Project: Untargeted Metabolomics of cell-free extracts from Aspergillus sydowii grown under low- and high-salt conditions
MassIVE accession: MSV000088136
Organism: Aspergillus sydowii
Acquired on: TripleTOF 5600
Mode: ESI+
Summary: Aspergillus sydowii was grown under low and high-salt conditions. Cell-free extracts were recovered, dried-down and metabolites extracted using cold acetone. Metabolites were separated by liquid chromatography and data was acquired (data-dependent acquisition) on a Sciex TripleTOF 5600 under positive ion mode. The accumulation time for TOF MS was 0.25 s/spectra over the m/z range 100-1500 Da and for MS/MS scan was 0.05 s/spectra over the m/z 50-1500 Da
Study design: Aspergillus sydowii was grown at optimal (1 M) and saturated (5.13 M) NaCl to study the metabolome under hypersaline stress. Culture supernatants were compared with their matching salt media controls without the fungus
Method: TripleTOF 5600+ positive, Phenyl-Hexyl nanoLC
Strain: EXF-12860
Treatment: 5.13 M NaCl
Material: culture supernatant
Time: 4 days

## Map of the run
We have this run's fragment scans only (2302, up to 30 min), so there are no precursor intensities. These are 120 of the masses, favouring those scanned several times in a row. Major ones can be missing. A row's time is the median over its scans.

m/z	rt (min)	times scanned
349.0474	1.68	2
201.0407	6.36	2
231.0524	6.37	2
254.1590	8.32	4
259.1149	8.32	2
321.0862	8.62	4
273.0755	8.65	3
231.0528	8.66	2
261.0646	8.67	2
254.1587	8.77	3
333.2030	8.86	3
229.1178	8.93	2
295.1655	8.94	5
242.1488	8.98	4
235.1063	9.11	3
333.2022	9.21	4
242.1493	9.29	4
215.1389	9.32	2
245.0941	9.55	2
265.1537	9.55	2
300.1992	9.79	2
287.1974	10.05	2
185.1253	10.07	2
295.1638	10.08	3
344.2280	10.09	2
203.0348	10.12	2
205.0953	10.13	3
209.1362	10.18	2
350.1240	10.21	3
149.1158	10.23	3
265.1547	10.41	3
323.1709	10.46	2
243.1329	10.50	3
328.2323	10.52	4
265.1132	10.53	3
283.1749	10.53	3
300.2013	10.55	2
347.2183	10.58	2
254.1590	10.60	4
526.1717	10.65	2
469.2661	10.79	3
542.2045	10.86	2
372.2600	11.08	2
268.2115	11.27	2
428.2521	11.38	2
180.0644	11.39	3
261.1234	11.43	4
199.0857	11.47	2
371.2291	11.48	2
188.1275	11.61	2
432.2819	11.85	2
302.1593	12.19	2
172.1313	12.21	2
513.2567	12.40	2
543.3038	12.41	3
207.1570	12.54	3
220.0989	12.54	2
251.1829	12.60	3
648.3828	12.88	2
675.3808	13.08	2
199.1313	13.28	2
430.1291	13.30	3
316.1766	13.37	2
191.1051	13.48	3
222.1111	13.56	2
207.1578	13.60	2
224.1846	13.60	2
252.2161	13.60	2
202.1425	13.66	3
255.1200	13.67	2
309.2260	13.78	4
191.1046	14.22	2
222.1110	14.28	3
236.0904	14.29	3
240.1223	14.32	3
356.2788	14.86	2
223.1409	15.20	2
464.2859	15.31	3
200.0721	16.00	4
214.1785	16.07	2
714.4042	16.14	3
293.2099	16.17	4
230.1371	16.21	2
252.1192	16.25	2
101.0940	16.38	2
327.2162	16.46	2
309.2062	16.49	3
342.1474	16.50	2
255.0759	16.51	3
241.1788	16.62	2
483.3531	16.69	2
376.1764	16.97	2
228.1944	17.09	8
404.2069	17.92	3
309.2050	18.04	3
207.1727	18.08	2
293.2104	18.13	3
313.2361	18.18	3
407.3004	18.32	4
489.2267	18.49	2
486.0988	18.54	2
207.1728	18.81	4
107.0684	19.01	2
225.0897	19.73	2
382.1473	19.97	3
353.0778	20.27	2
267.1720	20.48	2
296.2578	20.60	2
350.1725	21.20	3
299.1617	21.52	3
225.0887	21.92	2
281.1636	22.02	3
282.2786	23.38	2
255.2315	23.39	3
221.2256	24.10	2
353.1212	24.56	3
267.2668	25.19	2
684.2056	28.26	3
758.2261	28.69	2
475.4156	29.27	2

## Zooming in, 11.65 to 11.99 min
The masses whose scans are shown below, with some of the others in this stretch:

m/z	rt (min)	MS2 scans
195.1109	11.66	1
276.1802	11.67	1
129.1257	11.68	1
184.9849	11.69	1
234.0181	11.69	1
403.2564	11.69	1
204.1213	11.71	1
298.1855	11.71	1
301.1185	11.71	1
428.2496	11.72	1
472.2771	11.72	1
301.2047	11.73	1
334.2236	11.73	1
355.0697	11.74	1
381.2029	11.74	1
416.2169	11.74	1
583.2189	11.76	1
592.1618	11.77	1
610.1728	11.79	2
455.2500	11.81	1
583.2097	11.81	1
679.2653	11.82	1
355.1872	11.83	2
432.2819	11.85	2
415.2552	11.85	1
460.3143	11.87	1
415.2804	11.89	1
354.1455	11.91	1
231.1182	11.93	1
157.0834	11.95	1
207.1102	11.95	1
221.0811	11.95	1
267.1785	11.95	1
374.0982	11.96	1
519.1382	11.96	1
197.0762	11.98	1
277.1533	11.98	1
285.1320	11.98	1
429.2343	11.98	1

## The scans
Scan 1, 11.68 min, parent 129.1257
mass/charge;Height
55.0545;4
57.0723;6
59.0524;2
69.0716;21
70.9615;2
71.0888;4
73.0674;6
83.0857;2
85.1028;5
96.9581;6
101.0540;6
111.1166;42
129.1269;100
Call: The ion is C8H17O+.
Fragment ions: 55.0545 C4H7+; 69.0716 C5H9+; 83.0857 C6H11+; 85.1028 C6H13+; 111.1166 C8H15+; 129.1269 C8H17O+ precursor

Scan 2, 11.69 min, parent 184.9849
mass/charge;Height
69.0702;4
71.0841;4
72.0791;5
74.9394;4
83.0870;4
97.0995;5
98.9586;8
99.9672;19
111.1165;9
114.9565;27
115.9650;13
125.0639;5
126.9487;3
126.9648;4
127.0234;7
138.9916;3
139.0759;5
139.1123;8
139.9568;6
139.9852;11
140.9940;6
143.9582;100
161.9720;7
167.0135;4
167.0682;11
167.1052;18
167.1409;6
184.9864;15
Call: Likely inorganic or metal-containing ion.

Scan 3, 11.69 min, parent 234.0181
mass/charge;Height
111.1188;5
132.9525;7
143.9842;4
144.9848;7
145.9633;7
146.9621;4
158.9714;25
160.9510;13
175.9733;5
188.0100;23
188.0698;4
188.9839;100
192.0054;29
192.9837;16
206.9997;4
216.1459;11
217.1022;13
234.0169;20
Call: Likely inorganic or metal-containing ion.

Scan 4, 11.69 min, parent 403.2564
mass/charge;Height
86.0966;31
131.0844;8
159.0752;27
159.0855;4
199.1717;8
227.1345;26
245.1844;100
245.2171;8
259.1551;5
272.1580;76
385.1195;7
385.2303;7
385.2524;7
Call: Likely formula C18H34N4O6 ([M+H]+, ion C18H35N4O6+).
Fragment ions: 86.0966 C5H12N+; 131.0844 C10H11+; 159.0752 C6H11N2O3+; 199.1717 C12H23O2+; 227.1345 C6H19N4O5+; 245.1844 C12H25N2O3+; 259.1551 C13H23O5+; 272.1580 C12H22N3O4+

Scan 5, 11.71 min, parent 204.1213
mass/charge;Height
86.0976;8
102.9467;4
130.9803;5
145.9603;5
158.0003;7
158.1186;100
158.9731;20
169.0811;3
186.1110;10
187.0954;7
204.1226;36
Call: Ion formula probably C9H18NO4+.
Fragment ions: 86.0976 C5H12N+; 158.1186 C8H16NO2+; 186.1110 C9H16NO3+; 187.0954 C9H15O4+; 204.1226 C9H18NO4+ precursor

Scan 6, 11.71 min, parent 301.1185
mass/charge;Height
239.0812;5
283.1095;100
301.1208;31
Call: [M+H]+ of C16H16N2O4; best candidate, uncertain: 3,4,5-trihydroxy-1-(9H-pyrido[3,4-b]indol-1-yl)pentan-1-one, O=C(CC(O)C(O)CO)c1nccc2c1[nH]c1ccccc12. Likely class: Harmala alkaloids.
Fragment ions: 239.0812 C14H11N2O2+; 283.1095 C16H15N2O3+; 301.1208 C16H17N2O4+ precursor
Structure candidates for C16H16N2O4 [M+H]+, most likely first: 0.62 3,4,5-trihydroxy-1-(9H-pyrido[3,4-b]indol-1-yl)pentan-1-one, O=C(CC(O)C(O)CO)c1nccc2c1[nH]c1ccccc12; 0.03 3,4,5-trihydroxy-2-(9H-pyrido[3,4-b]indol-1-yl)pentanal, O=CC(c1nccc2c1[nH]c1ccccc12)C(O)C(O)CO; 0.35 something else

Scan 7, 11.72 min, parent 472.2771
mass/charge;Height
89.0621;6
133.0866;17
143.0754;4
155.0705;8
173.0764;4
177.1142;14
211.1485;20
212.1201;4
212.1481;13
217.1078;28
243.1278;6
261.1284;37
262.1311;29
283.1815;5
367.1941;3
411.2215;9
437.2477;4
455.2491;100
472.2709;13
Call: Ion formula probably C20H42NO11+. This scan alone may not settle the call.
Fragment ions: 133.0866 C6H13O3+; 155.0705 C8H11O3+; 177.1142 C8H17O4+; 211.1485 C16H19+; 217.1078 C10H17O5+; 411.2215 C18H35O10+; 455.2491 C20H39O11+; 472.2709 C20H42NO11+ precursor

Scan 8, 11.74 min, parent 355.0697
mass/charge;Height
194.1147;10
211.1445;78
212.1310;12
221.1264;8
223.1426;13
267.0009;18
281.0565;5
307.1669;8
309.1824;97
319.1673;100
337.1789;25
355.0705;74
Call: Likely siloxane background ion. This scan alone may not settle the call.

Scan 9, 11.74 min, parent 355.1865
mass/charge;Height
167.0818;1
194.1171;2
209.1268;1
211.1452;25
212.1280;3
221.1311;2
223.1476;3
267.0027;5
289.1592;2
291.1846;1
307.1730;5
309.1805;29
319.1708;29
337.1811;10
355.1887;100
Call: Likely formula C17H26N2O6 ([M+H]+, ion C17H27N2O6+).
Fragment ions: 194.1171 C11H16NO2+; 211.1452 C11H19N2O2+; 212.1280 C11H18NO3+; 221.1311 C12H17N2O2+; 309.1805 C16H25N2O4+; 355.1887 C17H27N2O6+ precursor
Structure candidates for C17H26N2O6 [M+H]+, most likely first: 0.14 CC(C)CC1C(=O)N2CCCC2C2(O)OC(C(=O)O)(C(C)C)C(=O)N12; 0.86 something else

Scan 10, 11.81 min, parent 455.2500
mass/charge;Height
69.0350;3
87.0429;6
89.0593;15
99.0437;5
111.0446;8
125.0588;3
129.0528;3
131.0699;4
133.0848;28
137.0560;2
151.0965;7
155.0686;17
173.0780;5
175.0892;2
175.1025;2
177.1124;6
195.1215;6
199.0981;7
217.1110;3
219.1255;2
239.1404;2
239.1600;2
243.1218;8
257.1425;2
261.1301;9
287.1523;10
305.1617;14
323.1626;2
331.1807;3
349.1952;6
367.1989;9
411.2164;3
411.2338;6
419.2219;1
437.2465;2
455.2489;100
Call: Likely formula C20H38O11 ([M+H]+, ion C20H39O11+).
Fragment ions: 69.0350 C4H5O+; 87.0429 C4H7O2+; 89.0593 C4H9O2+; 99.0437 C5H7O2+; 111.0446 C6H7O2+; 125.0588 C7H9O2+; 131.0699 C6H11O3+; 133.0848 C6H13O3+; 151.0965 C6H15O4+; 177.1124 C8H17O4+; 195.1215 C8H19O5+; 199.0981 C10H15O4+; 219.1255 C10H19O5+; 243.1218 C12H19O5+; 305.1617 C14H25O7+; 367.1989 C16H31O9+; 455.2489 C20H39O11+ precursor

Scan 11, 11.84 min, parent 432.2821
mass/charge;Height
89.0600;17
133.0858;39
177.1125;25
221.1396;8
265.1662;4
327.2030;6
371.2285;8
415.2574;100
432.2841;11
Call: Likely Nonaethylene glycol, OCCOCCOCCOCCOCCOCCOCCOCCOCCO (C18H38O10, [M+NH4]+). Likely class: Organooxygen compounds.
Fragment ions: 89.0600 C4H9O2+ (piece *CCOCCO); 133.0858 C6H13O3+ (piece *CCOCCOCCO); 177.1125 C8H17O4+ (piece *CCOCCOCCOCCO); 221.1396 C10H21O5+ (piece *CCOCCOCCOCCOCCO); 327.2030 C14H31O8+ (piece *OCCOCCOCCOCCOCCOCCOCCO); 371.2285 C16H35O9+ (piece *OCCOCCOCCOCCOCCOCCOCCOCCO); 415.2574 C18H39O10+; 432.2841 C18H42NO10+ precursor
Structure candidates for C18H38O10 [M+NH4]+, most likely first: 0.86 Nonaethylene glycol, OCCOCCOCCOCCOCCOCCOCCOCCOCCO; 0.14 something else

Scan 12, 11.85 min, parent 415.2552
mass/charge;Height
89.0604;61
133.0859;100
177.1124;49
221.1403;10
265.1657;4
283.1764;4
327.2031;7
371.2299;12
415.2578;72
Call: Appears at about the same time as scan 11, and together they fit one molecule, C18H38O10, as [M+NH4]+ there and [M+H]+ here. Likely Nonaethylene glycol, OCCOCCOCCOCCOCCOCCOCCOCCOCCO (C18H38O10, [M+H]+). Likely class: Organooxygen compounds.
Fragment ions: 89.0604 C4H9O2+ (piece *CCOCCO); 133.0859 C6H13O3+ (piece *CCOCCOCCO); 177.1124 C8H17O4+ (piece *CCOCCOCCOCCO); 221.1403 C10H21O5+ (piece *CCOCCOCCOCCOCCO); 265.1657 C12H25O6+ (piece *CCOCCOCCOCCOCCOCCO); 327.2031 C14H31O8+ (piece *OCCOCCOCCOCCOCCOCCOCCO); 371.2299 C16H35O9+; 415.2578 C18H39O10+ precursor
Structure candidates for C18H38O10 [M+H]+, most likely first: 0.85 Nonaethylene glycol, OCCOCCOCCOCCOCCOCCOCCOCCOCCO; 0.15 something else

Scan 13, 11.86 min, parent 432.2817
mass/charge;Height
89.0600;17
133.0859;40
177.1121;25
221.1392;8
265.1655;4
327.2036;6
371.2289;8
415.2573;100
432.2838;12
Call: Likely Nonaethylene glycol, OCCOCCOCCOCCOCCOCCOCCOCCOCCO (C18H38O10, [M+NH4]+).
Fragment ions: 89.0600 C4H9O2+ (piece *CCOCCO); 133.0859 C6H13O3+ (piece *CCOCCOCCO); 177.1121 C8H17O4+ (piece *CCOCCOCCOCCO); 221.1392 C10H21O5+ (piece *CCOCCOCCOCCOCCO); 327.2036 C14H31O8+ (piece *OCCOCCOCCOCCOCCOCCOCCO); 371.2289 C16H35O9+ (piece *OCCOCCOCCOCCOCCOCCOCCOCCO); 415.2573 C18H39O10+; 432.2838 C18H42NO10+ precursor
Structure candidates for C18H38O10 [M+NH4]+, most likely first: 0.86 Nonaethylene glycol, OCCOCCOCCOCCOCCOCCOCCOCCOCCO; 0.14 something else

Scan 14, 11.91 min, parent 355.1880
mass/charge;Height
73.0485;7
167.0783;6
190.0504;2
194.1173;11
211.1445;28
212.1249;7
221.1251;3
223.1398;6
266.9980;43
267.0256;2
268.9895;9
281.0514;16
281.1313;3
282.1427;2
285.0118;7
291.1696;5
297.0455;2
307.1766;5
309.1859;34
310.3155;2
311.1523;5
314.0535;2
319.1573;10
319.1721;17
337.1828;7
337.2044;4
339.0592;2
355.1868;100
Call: Ion formula probably C17H27N2O6+. This scan alone may not settle the call.

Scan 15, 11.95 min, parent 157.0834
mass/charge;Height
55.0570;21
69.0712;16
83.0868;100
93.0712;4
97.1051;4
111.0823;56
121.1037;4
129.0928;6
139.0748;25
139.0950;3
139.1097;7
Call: The ion is C8H13O3+.
Fragment ions: 69.0712 C5H9+; 83.0868 C6H11+; 93.0712 C7H9+; 111.0823 C7H11O+; 129.0928 C7H13O2+; 139.0748 C8H11O2+
Structure candidates, most likely first: 0.19 3,3,5-trimethyloxane-2,6-dione, CC1CC(C)(C)C(=O)OC1=O as [M+H]+; 0.04 3-methyl-4-propan-2-yloxolane-2,5-dione, CC(C)C1C(=O)OC(=O)C1C as [M+H]+; 0.04 Suberic acid, O=C(O)CCCCCCC(=O)O as [M+H-H2O]+; 0.73 something else

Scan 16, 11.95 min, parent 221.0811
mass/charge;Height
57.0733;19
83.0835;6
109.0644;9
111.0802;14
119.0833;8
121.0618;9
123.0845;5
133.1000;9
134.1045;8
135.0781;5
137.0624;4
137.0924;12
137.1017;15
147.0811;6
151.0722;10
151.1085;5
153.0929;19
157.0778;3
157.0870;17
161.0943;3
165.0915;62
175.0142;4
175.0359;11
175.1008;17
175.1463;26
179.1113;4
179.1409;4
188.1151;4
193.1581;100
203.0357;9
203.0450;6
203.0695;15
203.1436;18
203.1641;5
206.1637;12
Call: Ion formula probably C12H13O4+. Possibly formed in the source.

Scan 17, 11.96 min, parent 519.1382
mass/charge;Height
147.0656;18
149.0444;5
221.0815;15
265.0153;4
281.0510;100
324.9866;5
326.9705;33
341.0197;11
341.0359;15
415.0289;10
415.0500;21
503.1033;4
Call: Likely siloxane background ion. This scan alone may not settle the call.

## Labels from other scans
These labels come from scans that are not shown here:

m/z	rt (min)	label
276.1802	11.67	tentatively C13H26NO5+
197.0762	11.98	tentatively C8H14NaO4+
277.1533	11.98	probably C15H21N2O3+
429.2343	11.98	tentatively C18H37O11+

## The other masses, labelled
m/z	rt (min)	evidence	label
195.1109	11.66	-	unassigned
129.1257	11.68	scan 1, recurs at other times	C8H17O+ (perhaps background, or a peak's tail)
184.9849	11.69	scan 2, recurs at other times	probably an inorganic or metal-containing ion (perhaps background, or a peak's tail)
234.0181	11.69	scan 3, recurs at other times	probably an inorganic or metal-containing ion (perhaps background, or a peak's tail)
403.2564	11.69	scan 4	probably C18H34N4O6 [M+H]+
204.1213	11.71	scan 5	tentatively C9H18NO4+
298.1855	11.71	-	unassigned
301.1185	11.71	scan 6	tentatively 3,4,5-trihydroxy-1-(9H-pyrido[3,4-b]indol-1-yl)pentan-1-one, C16H16N2O4 [M+H]+
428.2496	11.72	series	probably a PEG-type polymer or detergent, one of a series with steps of C2H4O
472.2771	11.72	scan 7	tentatively C20H42NO11+, in a PEG-type series, so probably a contaminant
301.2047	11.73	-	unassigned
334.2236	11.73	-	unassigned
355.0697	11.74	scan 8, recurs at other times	probably a siloxane background ion (perhaps background, or a peak's tail)
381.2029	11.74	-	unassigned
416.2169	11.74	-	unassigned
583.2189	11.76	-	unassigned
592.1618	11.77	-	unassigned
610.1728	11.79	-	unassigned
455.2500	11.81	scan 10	probably C20H38O11 [M+H]+, in a PEG-type series, so probably a contaminant
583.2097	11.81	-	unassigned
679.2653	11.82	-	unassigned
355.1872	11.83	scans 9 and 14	probably C17H26N2O6 [M+H]+
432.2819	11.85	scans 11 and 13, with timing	probably [M+NH4]+ of the molecule that gives 415.2552 (likely Nonaethylene glycol), usually a lab contaminant
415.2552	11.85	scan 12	likely Nonaethylene glycol, C18H38O10 [M+H]+, usually a lab contaminant
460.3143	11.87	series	probably a PEG-type polymer or detergent, one of a series with steps of C2H4O
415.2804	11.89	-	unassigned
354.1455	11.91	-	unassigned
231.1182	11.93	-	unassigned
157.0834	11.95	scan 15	C8H13O3+
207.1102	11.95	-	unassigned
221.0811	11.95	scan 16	tentatively C12H13O4+
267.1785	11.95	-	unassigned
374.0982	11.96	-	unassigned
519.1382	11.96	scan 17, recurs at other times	probably a siloxane background ion (perhaps background, or a peak's tail)
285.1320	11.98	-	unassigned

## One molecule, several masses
- At 11.85 min, 2 masses probably come from one molecule, likely Nonaethylene glycol (C18H38O10), usually a lab contaminant: 415.2552 [M+H]+ and 432.2819 [M+NH4]+.